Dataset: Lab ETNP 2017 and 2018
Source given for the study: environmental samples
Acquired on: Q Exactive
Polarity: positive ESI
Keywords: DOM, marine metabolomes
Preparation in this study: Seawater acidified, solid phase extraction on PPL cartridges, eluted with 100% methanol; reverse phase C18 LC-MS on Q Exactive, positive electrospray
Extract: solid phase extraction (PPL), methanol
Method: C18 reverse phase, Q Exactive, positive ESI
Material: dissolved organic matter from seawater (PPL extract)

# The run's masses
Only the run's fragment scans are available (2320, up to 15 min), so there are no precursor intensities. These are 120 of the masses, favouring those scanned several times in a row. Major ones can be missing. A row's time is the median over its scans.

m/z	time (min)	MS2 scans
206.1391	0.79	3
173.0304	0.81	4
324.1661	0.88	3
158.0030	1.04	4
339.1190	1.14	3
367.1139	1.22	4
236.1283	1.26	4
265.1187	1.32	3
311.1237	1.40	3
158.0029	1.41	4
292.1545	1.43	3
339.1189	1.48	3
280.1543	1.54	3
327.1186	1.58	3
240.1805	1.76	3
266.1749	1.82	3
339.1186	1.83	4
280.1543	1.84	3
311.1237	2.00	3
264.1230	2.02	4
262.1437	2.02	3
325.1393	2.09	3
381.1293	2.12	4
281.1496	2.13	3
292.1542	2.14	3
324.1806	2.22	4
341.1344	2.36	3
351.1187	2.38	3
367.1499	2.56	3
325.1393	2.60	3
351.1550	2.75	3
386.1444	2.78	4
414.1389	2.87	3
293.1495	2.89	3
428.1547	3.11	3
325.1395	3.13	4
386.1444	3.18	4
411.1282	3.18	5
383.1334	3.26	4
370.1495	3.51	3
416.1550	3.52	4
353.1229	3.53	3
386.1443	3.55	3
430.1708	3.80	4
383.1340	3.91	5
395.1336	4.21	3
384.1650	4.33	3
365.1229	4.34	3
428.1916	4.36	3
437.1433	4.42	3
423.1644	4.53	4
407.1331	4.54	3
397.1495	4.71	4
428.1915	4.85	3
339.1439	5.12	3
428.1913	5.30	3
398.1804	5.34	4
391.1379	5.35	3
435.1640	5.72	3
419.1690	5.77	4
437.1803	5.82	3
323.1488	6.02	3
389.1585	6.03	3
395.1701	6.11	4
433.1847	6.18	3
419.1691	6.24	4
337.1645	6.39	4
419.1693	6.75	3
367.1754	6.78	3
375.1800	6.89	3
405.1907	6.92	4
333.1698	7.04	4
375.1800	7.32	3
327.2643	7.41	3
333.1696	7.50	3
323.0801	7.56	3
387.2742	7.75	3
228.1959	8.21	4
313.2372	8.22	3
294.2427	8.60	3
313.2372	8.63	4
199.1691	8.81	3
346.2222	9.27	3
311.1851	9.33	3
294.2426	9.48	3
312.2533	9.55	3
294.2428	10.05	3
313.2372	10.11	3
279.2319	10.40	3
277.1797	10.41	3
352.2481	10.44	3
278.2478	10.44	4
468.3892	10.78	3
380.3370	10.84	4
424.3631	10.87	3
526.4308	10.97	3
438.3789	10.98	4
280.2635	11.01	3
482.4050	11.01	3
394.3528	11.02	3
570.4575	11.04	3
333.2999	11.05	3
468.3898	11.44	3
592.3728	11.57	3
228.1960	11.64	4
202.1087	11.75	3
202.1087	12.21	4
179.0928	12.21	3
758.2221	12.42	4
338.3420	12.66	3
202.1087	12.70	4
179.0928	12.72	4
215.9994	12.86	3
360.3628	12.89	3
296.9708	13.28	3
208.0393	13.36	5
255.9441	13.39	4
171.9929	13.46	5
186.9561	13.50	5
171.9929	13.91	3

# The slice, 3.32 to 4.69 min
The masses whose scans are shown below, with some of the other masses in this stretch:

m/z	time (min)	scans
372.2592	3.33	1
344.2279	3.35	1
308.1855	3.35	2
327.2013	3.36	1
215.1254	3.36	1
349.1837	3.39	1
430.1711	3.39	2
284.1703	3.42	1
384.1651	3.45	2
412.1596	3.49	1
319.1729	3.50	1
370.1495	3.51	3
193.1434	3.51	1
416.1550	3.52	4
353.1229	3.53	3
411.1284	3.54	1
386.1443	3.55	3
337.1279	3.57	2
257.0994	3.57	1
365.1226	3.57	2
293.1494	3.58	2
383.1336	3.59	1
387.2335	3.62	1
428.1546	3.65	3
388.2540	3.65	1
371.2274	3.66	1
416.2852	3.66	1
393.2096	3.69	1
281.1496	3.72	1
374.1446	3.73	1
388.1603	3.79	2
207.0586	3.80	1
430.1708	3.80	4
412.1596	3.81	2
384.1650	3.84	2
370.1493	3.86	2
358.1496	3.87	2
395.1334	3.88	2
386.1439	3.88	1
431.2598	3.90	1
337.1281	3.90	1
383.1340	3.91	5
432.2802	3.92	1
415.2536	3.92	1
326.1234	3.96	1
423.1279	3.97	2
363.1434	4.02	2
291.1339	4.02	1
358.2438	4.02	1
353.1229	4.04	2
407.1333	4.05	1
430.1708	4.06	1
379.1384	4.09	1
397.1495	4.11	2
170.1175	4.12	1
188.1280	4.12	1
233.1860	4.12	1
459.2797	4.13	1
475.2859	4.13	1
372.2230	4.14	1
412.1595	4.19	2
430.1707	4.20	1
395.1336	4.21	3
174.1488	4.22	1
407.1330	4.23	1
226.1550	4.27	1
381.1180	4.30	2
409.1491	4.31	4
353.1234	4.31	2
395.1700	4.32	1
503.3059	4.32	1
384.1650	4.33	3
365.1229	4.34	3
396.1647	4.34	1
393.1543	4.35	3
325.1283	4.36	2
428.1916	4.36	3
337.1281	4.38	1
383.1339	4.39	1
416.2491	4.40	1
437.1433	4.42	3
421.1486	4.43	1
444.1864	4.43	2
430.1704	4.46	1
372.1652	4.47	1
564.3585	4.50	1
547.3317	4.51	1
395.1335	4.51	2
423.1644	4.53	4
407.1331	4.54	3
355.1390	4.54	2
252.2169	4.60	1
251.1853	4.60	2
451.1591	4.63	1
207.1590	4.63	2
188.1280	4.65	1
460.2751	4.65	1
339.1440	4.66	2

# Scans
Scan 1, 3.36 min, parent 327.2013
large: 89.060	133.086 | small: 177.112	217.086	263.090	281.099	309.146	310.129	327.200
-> Likely heptaethylene glycol, OCCOCCOCCOCCOCCOCCOCCO or a close isomer (C14H30O8, [M+H]+). Estimated probability 0.70.
Structure candidates for C14H30O8 [M+H]+, most likely first: 0.14 heptaethylene glycol, OCCOCCOCCOCCOCCOCCOCCO; 0.86 not listed
Peak assignments: 327.200 precursor; 177.112 C8H17O4+; 133.086 C6H13O3+; 89.060 C4H9O2+

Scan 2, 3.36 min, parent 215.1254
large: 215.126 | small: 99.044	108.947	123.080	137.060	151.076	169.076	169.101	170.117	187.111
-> Ion formula C9H20NaO4+; adduct and structure open. This ion alone may not settle the call.

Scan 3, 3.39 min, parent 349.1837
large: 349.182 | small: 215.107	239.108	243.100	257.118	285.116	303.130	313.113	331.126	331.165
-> Elutes with scan 1, and together they fit one molecule, C14H30O8, as [M+H]+ there and [M+Na]+ here. So this ion is probably C14H30NaO8+.

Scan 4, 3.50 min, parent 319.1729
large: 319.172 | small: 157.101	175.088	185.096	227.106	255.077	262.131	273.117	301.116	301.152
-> Likely calcium adduct ion: CaC13H31N2O2S+. Estimated probability 0.52.

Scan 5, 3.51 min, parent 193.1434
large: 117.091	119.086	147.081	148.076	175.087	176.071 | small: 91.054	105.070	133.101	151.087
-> Likely formula C9H20O4 ([M+H]+, ion C9H21O4+).

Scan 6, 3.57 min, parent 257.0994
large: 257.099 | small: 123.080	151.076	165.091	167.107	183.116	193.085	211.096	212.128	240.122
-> Ion formula C10H18NaO6+; adduct and structure open. This ion alone may not settle the call. Estimated probability 0.91.
Peak assignments: 257.099 precursor; 165.091 C10H13O2+; 151.076 C9H11O2+; 123.080 C8H11O+

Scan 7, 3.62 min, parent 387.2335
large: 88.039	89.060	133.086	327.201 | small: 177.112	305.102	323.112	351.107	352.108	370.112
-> Likely formula C15H31NO9 ([M+NH4]+, ion C15H35N2O9+). Estimated probability 0.82.
Structure candidates for C15H31NO9 [M+NH4]+, most likely first: 0.20 NC(=O)OCCOCCOCCOCCOCCOCCOCCO (in silico); 0.80 not listed
Peak assignments: 327.201 C14H31O8+ (loss of CH4N2O); 177.112 C8H17O4+; 133.086 C6H13O3+; 89.060 C4H9O2+; 88.039 C3H6NO2+

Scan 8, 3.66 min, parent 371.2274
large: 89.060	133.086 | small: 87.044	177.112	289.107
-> [M+H]+ of C16H34O9; best candidate, uncertain: Octaethylene glycol, OCCOCCOCCOCCOCCOCCOCCOCCO. Estimated probability 0.64.
Structure candidates for C16H34O9 [M+H]+, most likely first: 0.64 Octaethylene glycol, OCCOCCOCCOCCOCCOCCOCCOCCO; 0.36 not listed
Peak assignments: 177.112 C8H17O4+; 133.086 C6H13O3+; 89.060 C4H9O2+; 87.044 C4H7O2+

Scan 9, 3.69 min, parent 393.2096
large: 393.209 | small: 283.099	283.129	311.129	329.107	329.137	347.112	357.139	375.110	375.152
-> Appears at about the same time as scan 8, and together they fit one molecule, C16H34O9, as [M+H]+ there and [M+Na]+ here. So this ion is probably C16H34NaO9+.

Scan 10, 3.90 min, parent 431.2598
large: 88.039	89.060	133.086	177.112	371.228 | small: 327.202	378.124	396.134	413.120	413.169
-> Likely formula C17H35NO10 ([M+NH4]+, ion C17H39N2O10+). Estimated probability 0.79.
Structure candidates for C17H35NO10 [M+NH4]+, most likely first: 0.22 NC(=O)OCCOCCOCCOCCOCCOCCOCCOCCO (in silico); 0.78 not listed
Peak assignments: 371.228 C16H35O9+ (loss of CH4N2O); 327.202 C14H31O8+; 177.112 C8H17O4+; 133.086 C6H13O3+; 89.060 C4H9O2+; 88.039 C3H6NO2+

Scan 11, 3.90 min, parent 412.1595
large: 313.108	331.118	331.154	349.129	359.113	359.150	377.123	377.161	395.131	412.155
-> Likely formula C19H22O9 ([M+NH4]+, ion C19H26NO9+). Estimated probability 0.89.
Peak assignments: 377.123 C19H21O8+ (loss of H2O + NH3); 359.113 C19H19O7+ (loss of 2 H2O + NH3); 331.118 C18H19O6+; 313.108 C18H17O5+

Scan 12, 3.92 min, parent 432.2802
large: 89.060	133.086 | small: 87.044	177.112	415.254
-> [M+NH4]+ of C18H38O10, probably Nonaethylene glycol, OCCOCCOCCOCCOCCOCCOCCOCCOCCO. Estimated probability 0.88. Class: Organooxygen compounds.
Structure candidates for C18H38O10 [M+NH4]+, most likely first: 0.88 Nonaethylene glycol, OCCOCCOCCOCCOCCOCCOCCOCCOCCO; 0.12 not listed
Peak assignments: 415.254 C18H39O10+ (loss of NH3); 177.112 C8H17O4+; 133.086 C6H13O3+; 89.060 C4H9O2+; 87.044 C4H7O2+

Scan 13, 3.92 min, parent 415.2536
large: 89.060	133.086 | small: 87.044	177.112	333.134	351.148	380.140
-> Appears at about the same time as scan 12, and the two masses fit one molecule, C18H38O10, as [M+NH4]+ there and [M+H]+ here. [M+H]+ of C18H38O10, probably Nonaethylene glycol, OCCOCCOCCOCCOCCOCCOCCOCCOCCO. Estimated probability 0.87. Class: Organooxygen compounds.
Structure candidates for C18H38O10 [M+H]+, most likely first: 0.87 Nonaethylene glycol, OCCOCCOCCOCCOCCOCCOCCOCCOCCO; 0.13 not listed
Peak assignments: 177.112 C8H17O4+; 133.086 C6H13O3+; 89.060 C4H9O2+; 87.044 C4H7O2+

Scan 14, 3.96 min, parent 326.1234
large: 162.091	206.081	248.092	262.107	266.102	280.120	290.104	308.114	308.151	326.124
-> Tentatively O=C(O)CCCC(NC(Cc1ccc(O)cc1)C(=O)O)C(=O)O or a related isomer (C15H19NO7, [M+H]+). Estimated probability 0.58.
Structure candidates for C15H19NO7 [M+H]+, most likely first: 0.28 O=C(O)CCCC(NC(Cc1ccc(O)cc1)C(=O)O)C(=O)O; 0.18 CC(=O)OC(C)C(NC(Cc1ccc(O)cc1)C(=O)O)C(=O)O; 0.54 not listed
Peak assignments: 326.124 precursor; 266.102 C13H16NO5+ (loss of C2H4O2); 262.107 C14H16NO4+ (loss of CH2O2 + H2O); 248.092 C13H14NO4+ (loss of C2H6O3); 206.081 C11H12NO3+; 162.091 C10H12NO+

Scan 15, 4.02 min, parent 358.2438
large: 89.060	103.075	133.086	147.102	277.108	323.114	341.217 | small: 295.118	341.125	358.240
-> Tentatively COCCOCCOCCOCCOCCOCCOCCO or a related isomer (C15H32O8, [M+NH4]+). Estimated probability 0.51. Class: Organooxygen compounds.
Structure candidates for C15H32O8 [M+NH4]+, most likely first: 0.40 COCCOCCOCCOCCOCCOCCOCCO; 0.60 not listed
Peak assignments: 358.240 precursor; 341.217 C15H33O8+ (loss of NH3); 147.102 C7H15O3+; 133.086 C6H13O3+; 103.075 C5H11O2+; 89.060 C4H9O2+

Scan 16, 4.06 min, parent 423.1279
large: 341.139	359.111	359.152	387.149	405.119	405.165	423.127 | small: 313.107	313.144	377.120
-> Best ion formula, uncertain: C20H23O10+. This scan alone may not settle the call. Estimated probability 0.89.
Peak assignments: 423.127 precursor; 405.119 C20H21O9+ (loss of H2O); 313.107 C18H17O5+

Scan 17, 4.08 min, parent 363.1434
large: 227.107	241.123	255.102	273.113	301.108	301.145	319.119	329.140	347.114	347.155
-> Likely formula C19H22O7 ([M+H]+, ion C19H23O7+). Estimated probability 0.79.
Peak assignments: 301.108 C17H17O5+ (loss of C2H6O2); 273.113 C16H17O4+ (loss of C3H6O3); 255.102 C16H15O3+; 241.123 C16H17O2+; 227.107 C15H15O2+

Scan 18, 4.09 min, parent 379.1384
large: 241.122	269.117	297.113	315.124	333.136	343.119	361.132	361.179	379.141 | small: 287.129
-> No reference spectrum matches. Formula: undetermined.

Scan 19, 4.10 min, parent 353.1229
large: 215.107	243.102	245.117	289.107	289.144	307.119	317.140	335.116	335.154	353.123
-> Likely formula C17H20O8 ([M+H]+, ion C17H21O8+). Estimated probability 0.89.
Peak assignments: 353.123 precursor; 289.107 C16H17O5+ (loss of CH2O2 + H2O); 245.117 C15H17O3+; 243.102 C15H15O3+; 215.107 C14H15O2+

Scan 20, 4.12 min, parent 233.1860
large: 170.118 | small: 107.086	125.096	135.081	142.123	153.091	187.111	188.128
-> Likely formula C11H21NO3 ([M+NH4]+, ion C11H25N2O3+). Estimated probability 0.85.
Structure candidates for C11H21NO3 [M+NH4]+, most likely first: 0.11 ethyl 9-amino-9-oxononanoate, CCOC(=O)CCCCCCCC(N)=O; 0.89 not listed
Peak assignments: 188.128 C9H18NO3+ (loss of C2H7N); 170.118 C9H16NO2+; 142.123 C8H16NO+ (loss of C3H9NO2); 125.096 C8H13O+; 107.086 C8H11+

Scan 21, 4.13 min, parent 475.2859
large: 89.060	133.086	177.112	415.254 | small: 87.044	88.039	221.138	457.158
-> [M+NH4]+ of C19H39NO11, probably NC(=O)OCCOCCOCCOCCOCCOCCOCCOCCOCCO. Estimated probability 0.72.
Structure candidates for C19H39NO11 [M+NH4]+, most likely first: 0.72 NC(=O)OCCOCCOCCOCCOCCOCCOCCOCCOCCO; 0.28 not listed
Peak assignments: 415.254 C18H39O10+ (loss of CH4N2O); 221.138 C10H21O5+; 177.112 C8H17O4+; 133.086 C6H13O3+; 89.060 C4H9O2+; 88.039 C3H6NO2+; 87.044 C4H7O2+

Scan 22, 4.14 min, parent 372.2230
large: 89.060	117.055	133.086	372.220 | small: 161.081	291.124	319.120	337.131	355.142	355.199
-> Tentatively COC(=O)COCCOCCOCCOCCOCCOCCO or a related isomer (C15H30O9, [M+NH4]+). Estimated probability 0.52. Class: Carboxylic acids and derivatives.
Structure candidates for C15H30O9 [M+NH4]+, most likely first: 0.17 COC(=O)COCCOCCOCCOCCOCCOCCO; 0.04 O=C(O)CCOCCOCCOCCOCCOCCOCCO; 0.79 not listed
Peak assignments: 372.220 precursor; 161.081 C7H13O4+; 133.086 C6H13O3+; 117.055 C5H9O3+; 89.060 C4H9O2+

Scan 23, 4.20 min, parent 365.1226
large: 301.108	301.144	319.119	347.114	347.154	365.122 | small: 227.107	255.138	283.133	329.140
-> Best ion formula, uncertain: C18H21O8+. This scan alone may not settle the call. Estimated probability 0.83.
Peak assignments: 365.122 precursor; 301.108 C17H17O5+ (loss of CH2O2 + H2O); 227.107 C15H15O2+

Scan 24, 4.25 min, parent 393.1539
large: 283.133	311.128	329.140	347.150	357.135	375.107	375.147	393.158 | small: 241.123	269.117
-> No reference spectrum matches. Formula: undetermined.

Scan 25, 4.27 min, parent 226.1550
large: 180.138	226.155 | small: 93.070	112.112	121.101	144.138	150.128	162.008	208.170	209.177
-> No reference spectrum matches. Formula: undetermined. Low-mass fragments fit 150.128 C10H16N+, 144.138 C8H18NO+, 121.101 C9H13+, 112.112 C7H14N+, 93.070 C7H9+.

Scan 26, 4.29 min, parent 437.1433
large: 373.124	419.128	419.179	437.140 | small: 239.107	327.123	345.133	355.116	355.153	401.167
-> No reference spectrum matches. Formula: undetermined. Mass differences fit HCl to 401.167.

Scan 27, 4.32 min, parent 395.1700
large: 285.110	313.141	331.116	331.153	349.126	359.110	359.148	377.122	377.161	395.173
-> Ion formula C20H27O8+; adduct and structure open. This scan alone may not settle the call.

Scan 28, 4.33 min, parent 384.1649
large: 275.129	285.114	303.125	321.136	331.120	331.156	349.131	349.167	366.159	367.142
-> Ion formula C18H26NO8+; adduct and structure open. This scan alone may not settle the call.

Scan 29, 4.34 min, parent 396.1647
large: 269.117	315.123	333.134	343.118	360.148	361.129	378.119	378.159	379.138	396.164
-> Likely formula C19H22O8 ([M+NH4]+, ion C19H26NO8+). Estimated probability 0.89.
Peak assignments: 396.164 precursor; 379.138 C19H23O8+ (loss of NH3); 361.129 C19H21O7+ (loss of H2O + NH3); 343.118 C19H19O6+ (loss of 2 H2O + NH3); 333.134 C18H21O6+ (loss of CH5NO2); 315.123 C18H19O5+; 269.117 C17H17O3+

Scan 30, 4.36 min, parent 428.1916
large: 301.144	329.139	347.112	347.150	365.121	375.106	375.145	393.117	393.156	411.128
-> Likely formula C20H26O9 ([M+NH4]+, ion C20H30NO9+). Estimated probability 0.96.
Peak assignments: 375.145 C20H23O7+ (loss of 2 H2O + NH3); 347.150 C19H23O6+; 347.112 C18H19O7+; 329.139 C19H21O5+; 301.144 C18H21O4+

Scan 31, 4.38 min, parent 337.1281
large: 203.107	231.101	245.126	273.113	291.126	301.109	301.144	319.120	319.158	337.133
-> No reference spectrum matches. Formula: undetermined. Mass differences fit CH2O2 + H2O to 273.113.

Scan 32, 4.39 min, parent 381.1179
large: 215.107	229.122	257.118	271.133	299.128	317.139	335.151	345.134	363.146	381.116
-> Best ion formula, uncertain: C18H21O9+. Estimated probability 0.58.
Peak assignments: 381.116 precursor; 257.118 C16H17O3+; 229.122 C15H17O2+; 215.107 C14H15O2+

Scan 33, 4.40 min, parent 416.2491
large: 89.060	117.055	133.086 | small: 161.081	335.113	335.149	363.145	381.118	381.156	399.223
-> Tentatively COC(=O)COCCOCCOCCOCCOCCOCCOCCO or a related isomer (C17H34O10, [M+NH4]+). Estimated probability 0.52. Class: Carboxylic acids and derivatives.
Structure candidates for C17H34O10 [M+NH4]+, most likely first: 0.38 COC(=O)COCCOCCOCCOCCOCCOCCOCCO; 0.62 not listed
Peak assignments: 399.223 C17H35O10+ (loss of NH3); 161.081 C7H13O4+; 133.086 C6H13O3+; 117.055 C5H9O3+; 89.060 C4H9O2+

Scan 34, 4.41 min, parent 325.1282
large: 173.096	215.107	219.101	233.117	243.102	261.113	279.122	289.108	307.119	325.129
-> Likely formula C16H20O7 ([M+H]+, ion C16H21O7+). Estimated probability 0.85.
Peak assignments: 325.129 precursor; 289.108 C16H17O5+ (loss of 2 H2O); 261.113 C15H17O4+ (loss of CH2O2 + H2O); 243.102 C15H15O3+; 233.117 C14H17O3+ (loss of C2H4O4); 219.101 C13H15O3+; 215.107 C14H15O2+; 173.096 C12H13O+

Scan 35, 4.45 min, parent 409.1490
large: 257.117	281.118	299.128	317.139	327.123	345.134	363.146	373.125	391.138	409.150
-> Tentatively Eurycomanone, C=C1C(O)C2(O)OCC34C(CC5C(C)=CC(=O)C(O)C5(C)C23)OC(=O)C(O)C14O or a related isomer (C20H24O9, [M+H]+). Estimated probability 0.57.
Structure candidates for C20H24O9 [M+H]+, most likely first: 0.19 Eurycomanone, C=C1C(O)C2(O)OCC34C(CC5C(C)=CC(=O)C(O)C5(C)C23)OC(=O)C(O)C14O; 0.09 CC1C(=O)OC2C(O)C34C5CC(C(C)(C)C)C36CC(=O)OC6OC4(C(=O)O5)C12O; 0.07 CC1=CC(=O)C(O)C2(C)C1CC1OC(=O)C(O)C3(O)C(C)C4(O)C(=O)OCC13C42; 0.65 not listed
Peak assignments: 409.150 precursor; 391.138 C20H23O8+ (loss of H2O); 327.123 C19H19O5+; 317.139 C18H21O5+ (loss of C2H4O4); 299.128 C18H19O4+; 281.118 C18H17O3+; 257.117 C16H17O3+

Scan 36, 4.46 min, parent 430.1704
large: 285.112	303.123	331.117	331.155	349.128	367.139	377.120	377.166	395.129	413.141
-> Likely formula C19H24O10 ([M+NH4]+, ion C19H28NO10+). Estimated probability 0.97.
Peak assignments: 367.139 C18H23O8+ (loss of CH5NO2); 349.128 C18H21O7+; 331.117 C18H19O6+; 303.123 C17H19O5+; 285.112 C17H17O4+

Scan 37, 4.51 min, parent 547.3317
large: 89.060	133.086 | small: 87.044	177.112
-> [M+H]+ of C24H50O13, probably dodecaethylene glycol, OCCOCCOCCOCCOCCOCCOCCOCCOCCOCCOCCOCCO. Estimated probability 0.84. Class: Organooxygen compounds.
Structure candidates for C24H50O13 [M+H]+, most likely first: 0.84 dodecaethylene glycol, OCCOCCOCCOCCOCCOCCOCCOCCOCCOCCOCCOCCO; 0.16 not listed
Peak assignments: 177.112 C8H17O4+; 133.086 C6H13O3+; 89.060 C4H9O2+; 87.044 C4H7O2+

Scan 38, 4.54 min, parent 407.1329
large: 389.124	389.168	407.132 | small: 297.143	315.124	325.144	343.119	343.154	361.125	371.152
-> Best ion formula, uncertain: C20H23O9+. This scan alone may not settle the call. Estimated probability 0.83.
Peak assignments: 407.132 precursor; 315.124 C18H19O5+ (loss of C2H4O4)

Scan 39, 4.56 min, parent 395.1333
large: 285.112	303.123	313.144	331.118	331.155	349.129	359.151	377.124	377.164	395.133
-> Appears at about the same time as scan 36, and together they fit one molecule, C19H24O10, as [M+NH4]+ there and [M+H-H2O]+ here. The ion is then C19H23O9+.
Peak assignments: 395.133 precursor; 377.124 C19H21O8+ (loss of H2O); 349.129 C18H21O7+ (loss of CH2O2); 331.118 C18H19O6+ (loss of CH2O2 + H2O); 303.123 C17H19O5+ (loss of C2H4O4); 285.112 C17H17O4+

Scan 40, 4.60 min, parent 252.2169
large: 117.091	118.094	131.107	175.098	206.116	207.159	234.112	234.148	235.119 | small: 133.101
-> Best ion formula, uncertain: C12H30NO4+. Estimated probability 0.59.
Peak assignments: 207.159 C10H23O4+ (loss of C2H7N); 133.101 C10H13+; 131.107 C7H15O2+; 117.091 C6H13O2+

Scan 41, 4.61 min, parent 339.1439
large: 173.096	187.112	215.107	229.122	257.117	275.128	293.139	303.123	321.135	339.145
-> Likely formula C17H22O7 ([M+H]+, ion C17H23O7+). Estimated probability 0.95.
Peak assignments: 339.145 precursor; 303.123 C17H19O5+ (loss of 2 H2O); 293.139 C16H21O5+ (loss of CH2O2); 275.128 C16H19O4+ (loss of CH2O2 + H2O); 257.117 C16H17O3+; 229.122 C15H17O2+; 215.107 C14H15O2+; 187.112 C13H15O+; 173.096 C12H13O+

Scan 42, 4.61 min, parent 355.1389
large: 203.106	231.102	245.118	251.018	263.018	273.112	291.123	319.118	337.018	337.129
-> Likely formula C17H22O8 ([M+H]+, ion C17H23O8+). Estimated probability 0.92.
Peak assignments: 319.118 C17H19O6+ (loss of 2 H2O); 291.123 C16H19O5+ (loss of CH2O2 + H2O); 273.112 C16H17O4+; 245.118 C15H17O3+; 231.102 C14H15O3+; 203.106 C13H15O2+

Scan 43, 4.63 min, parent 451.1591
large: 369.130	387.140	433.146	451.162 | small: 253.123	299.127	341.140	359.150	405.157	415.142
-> Likely formula C22H26O10 ([M+H]+, ion C22H27O10+). Estimated probability 0.71.
Peak assignments: 451.162 precursor; 359.150 C20H23O6+ (loss of C2H4O4); 299.127 C18H19O4+; 253.123 C17H17O2+

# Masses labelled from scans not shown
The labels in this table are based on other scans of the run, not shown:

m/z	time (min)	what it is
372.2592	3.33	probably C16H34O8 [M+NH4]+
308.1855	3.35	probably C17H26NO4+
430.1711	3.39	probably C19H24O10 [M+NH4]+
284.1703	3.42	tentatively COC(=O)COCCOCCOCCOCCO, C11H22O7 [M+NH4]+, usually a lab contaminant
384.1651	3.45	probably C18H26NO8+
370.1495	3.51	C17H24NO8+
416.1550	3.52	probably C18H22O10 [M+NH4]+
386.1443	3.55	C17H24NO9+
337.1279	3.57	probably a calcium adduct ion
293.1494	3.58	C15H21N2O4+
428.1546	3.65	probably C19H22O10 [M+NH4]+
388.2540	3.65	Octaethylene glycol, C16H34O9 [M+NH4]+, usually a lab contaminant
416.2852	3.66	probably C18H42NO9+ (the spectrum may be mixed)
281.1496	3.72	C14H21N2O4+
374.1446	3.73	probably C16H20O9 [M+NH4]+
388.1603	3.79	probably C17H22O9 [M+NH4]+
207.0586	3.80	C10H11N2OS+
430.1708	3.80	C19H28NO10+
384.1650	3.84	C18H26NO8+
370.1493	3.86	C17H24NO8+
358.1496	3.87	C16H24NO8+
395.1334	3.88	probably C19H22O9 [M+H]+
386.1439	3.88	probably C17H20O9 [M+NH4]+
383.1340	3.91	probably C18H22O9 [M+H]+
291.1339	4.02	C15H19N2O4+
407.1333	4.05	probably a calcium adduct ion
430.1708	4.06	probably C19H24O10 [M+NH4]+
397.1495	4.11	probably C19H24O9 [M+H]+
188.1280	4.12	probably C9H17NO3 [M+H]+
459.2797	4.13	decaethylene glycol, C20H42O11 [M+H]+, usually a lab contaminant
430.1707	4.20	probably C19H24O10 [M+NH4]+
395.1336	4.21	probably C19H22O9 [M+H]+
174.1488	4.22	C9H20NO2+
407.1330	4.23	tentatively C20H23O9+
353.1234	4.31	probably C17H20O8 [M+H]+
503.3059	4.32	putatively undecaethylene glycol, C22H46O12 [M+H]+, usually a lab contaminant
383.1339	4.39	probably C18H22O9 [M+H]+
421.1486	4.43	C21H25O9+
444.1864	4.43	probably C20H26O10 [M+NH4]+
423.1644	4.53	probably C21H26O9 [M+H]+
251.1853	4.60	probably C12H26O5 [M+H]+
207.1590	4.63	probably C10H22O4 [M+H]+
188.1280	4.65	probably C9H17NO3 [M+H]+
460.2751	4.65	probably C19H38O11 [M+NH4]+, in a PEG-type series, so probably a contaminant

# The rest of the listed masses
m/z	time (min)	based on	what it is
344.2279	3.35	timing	probably [M+NH4]+ of the molecule that gives 327.2013 (likely heptaethylene glycol or an isomer), usually a lab contaminant
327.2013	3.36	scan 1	likely heptaethylene glycol or an isomer, C14H30O8 [M+H]+, usually a lab contaminant
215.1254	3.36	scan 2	probably C9H20NaO4+
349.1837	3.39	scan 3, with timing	probably [M+Na]+ of the molecule that gives 327.2013 (likely heptaethylene glycol or an isomer), usually a lab contaminant
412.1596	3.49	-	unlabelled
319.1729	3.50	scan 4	probably a calcium adduct ion
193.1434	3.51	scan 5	probably C9H20O4 [M+H]+
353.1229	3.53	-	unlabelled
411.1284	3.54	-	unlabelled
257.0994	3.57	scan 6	probably C10H18NaO6+
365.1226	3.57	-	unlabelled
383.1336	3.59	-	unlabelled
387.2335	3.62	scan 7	probably C15H31NO9 [M+NH4]+
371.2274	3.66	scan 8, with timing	probably [M+H]+ of the molecule that gives 388.2540 (Octaethylene glycol), usually a lab contaminant
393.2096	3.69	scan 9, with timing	probably [M+Na]+ of the molecule that gives 388.2540 (Octaethylene glycol), usually a lab contaminant
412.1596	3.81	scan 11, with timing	probably [M+NH4]+ of the molecule that gives 395.1334 (C19H22O9)
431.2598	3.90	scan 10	probably C17H35NO10 [M+NH4]+
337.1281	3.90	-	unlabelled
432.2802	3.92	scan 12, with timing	probably [M+NH4]+ of the molecule that gives 415.2536 (likely Nonaethylene glycol), usually a lab contaminant
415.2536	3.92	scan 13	likely Nonaethylene glycol, C18H38O10 [M+H]+, usually a lab contaminant
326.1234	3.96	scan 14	tentatively O=C(O)CCCC(NC(Cc1ccc(O)cc1)C(=O)O)C(=O)O or an isomer, C15H19NO7 [M+H]+
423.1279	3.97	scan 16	tentatively C20H23O10+
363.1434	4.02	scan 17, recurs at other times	probably C19H22O7 [M+H]+ (perhaps background, or a peak's tail)
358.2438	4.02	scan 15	tentatively COCCOCCOCCOCCOCCOCCOCCO or an isomer, C15H32O8 [M+NH4]+, usually a lab contaminant
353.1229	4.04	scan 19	probably C17H20O8 [M+H]+
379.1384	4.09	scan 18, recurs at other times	unlabelled (perhaps background, or a peak's tail)
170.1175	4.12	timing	probably [M+H-H2O]+ of the molecule that gives 188.1280 (C9H17NO3)
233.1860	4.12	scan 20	probably C11H21NO3 [M+NH4]+
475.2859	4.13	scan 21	likely NC(=O)OCCOCCOCCOCCOCCOCCOCCOCCOCCO, C19H39NO11 [M+NH4]+, usually a lab contaminant
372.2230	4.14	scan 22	tentatively COC(=O)COCCOCCOCCOCCOCCOCCO or an isomer, C15H30O9 [M+NH4]+, usually a lab contaminant
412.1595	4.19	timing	probably [M+NH4]+ of the molecule that gives 395.1336 (C19H22O9)
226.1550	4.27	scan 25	unlabelled
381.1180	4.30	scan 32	tentatively C18H21O9+
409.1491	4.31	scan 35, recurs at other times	tentatively Eurycomanone or an isomer, C20H24O9 [M+H]+ (perhaps background, or a peak's tail)
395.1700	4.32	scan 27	probably C20H27O8+
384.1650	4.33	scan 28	probably C18H26NO8+
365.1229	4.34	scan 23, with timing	probably [M+H-H2O]+ of the molecule that gives 383.1339 (C18H22O9)
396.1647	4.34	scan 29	probably C19H22O8 [M+NH4]+
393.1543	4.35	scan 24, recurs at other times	unlabelled (perhaps background, or a peak's tail)
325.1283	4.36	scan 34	probably C16H20O7 [M+H]+
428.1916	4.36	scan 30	probably C20H26O9 [M+NH4]+
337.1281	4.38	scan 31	unlabelled
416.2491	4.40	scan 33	tentatively COC(=O)COCCOCCOCCOCCOCCOCCOCCO or an isomer, C17H34O10 [M+NH4]+, usually a lab contaminant
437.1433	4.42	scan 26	unlabelled
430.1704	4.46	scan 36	probably C19H24O10 [M+NH4]+
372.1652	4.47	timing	probably [M+NH4]+ of the molecule that gives 355.1390 (C17H22O8)
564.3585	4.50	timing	probably [M+NH4]+ of the molecule that gives 547.3317 (likely dodecaethylene glycol), usually a lab contaminant
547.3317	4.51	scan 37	likely dodecaethylene glycol, C24H50O13 [M+H]+, usually a lab contaminant
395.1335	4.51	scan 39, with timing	probably [M+H-H2O]+ of the molecule that gives 430.1704 (C19H24O10)
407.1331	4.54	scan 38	tentatively C20H23O9+
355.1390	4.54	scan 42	probably C17H22O8 [M+H]+
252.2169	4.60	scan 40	tentatively C12H30NO4+
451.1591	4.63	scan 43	probably C22H26O10 [M+H]+
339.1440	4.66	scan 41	probably C17H22O7 [M+H]+

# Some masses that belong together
- At 3.36 min, 3 masses probably come from one molecule, likely heptaethylene glycol or an isomer (C14H30O8), usually a lab contaminant: 327.2013 [M+H]+, 349.1837 [M+Na]+ and 344.2279 [M+NH4]+.
- At 3.65 min, 3 masses probably come from one molecule, Octaethylene glycol (C16H34O9), usually a lab contaminant: 388.2540 [M+NH4]+, 371.2274 [M+H]+ and 393.2096 [M+Na]+.
- At 3.88 min, 2 masses probably come from one molecule, C19H22O9: 395.1334 [M+H]+ and 412.1596 [M+NH4]+.
- At 3.92 min, 2 masses probably come from one molecule, likely Nonaethylene glycol (C18H38O10), usually a lab contaminant: 415.2536 [M+H]+ and 432.2802 [M+NH4]+.
- At 4.12 min, 2 masses probably come from one molecule, C9H17NO3: 188.1280 [M+H]+ and 170.1175 [M+H-H2O]+.
- At 4.21 min, 2 masses probably come from one molecule, C19H22O9: 395.1336 [M+H]+ and 412.1595 [M+NH4]+.
- At 4.39 min, 2 masses probably come from one molecule, C18H22O9: 383.1339 [M+H]+ and 365.1229 [M+H-H2O]+.
- At 4.46 min, 2 masses probably come from one molecule, C19H24O10: 430.1704 [M+NH4]+ and 395.1335 [M+H-H2O]+.
- At 4.51 min, 2 masses probably come from one molecule, likely dodecaethylene glycol (C24H50O13), usually a lab contaminant: 547.3317 [M+H]+ and 564.3585 [M+NH4]+.
- At 4.54 min, 2 masses probably come from one molecule, C17H22O8: 355.1390 [M+H]+ and 372.1652 [M+NH4]+.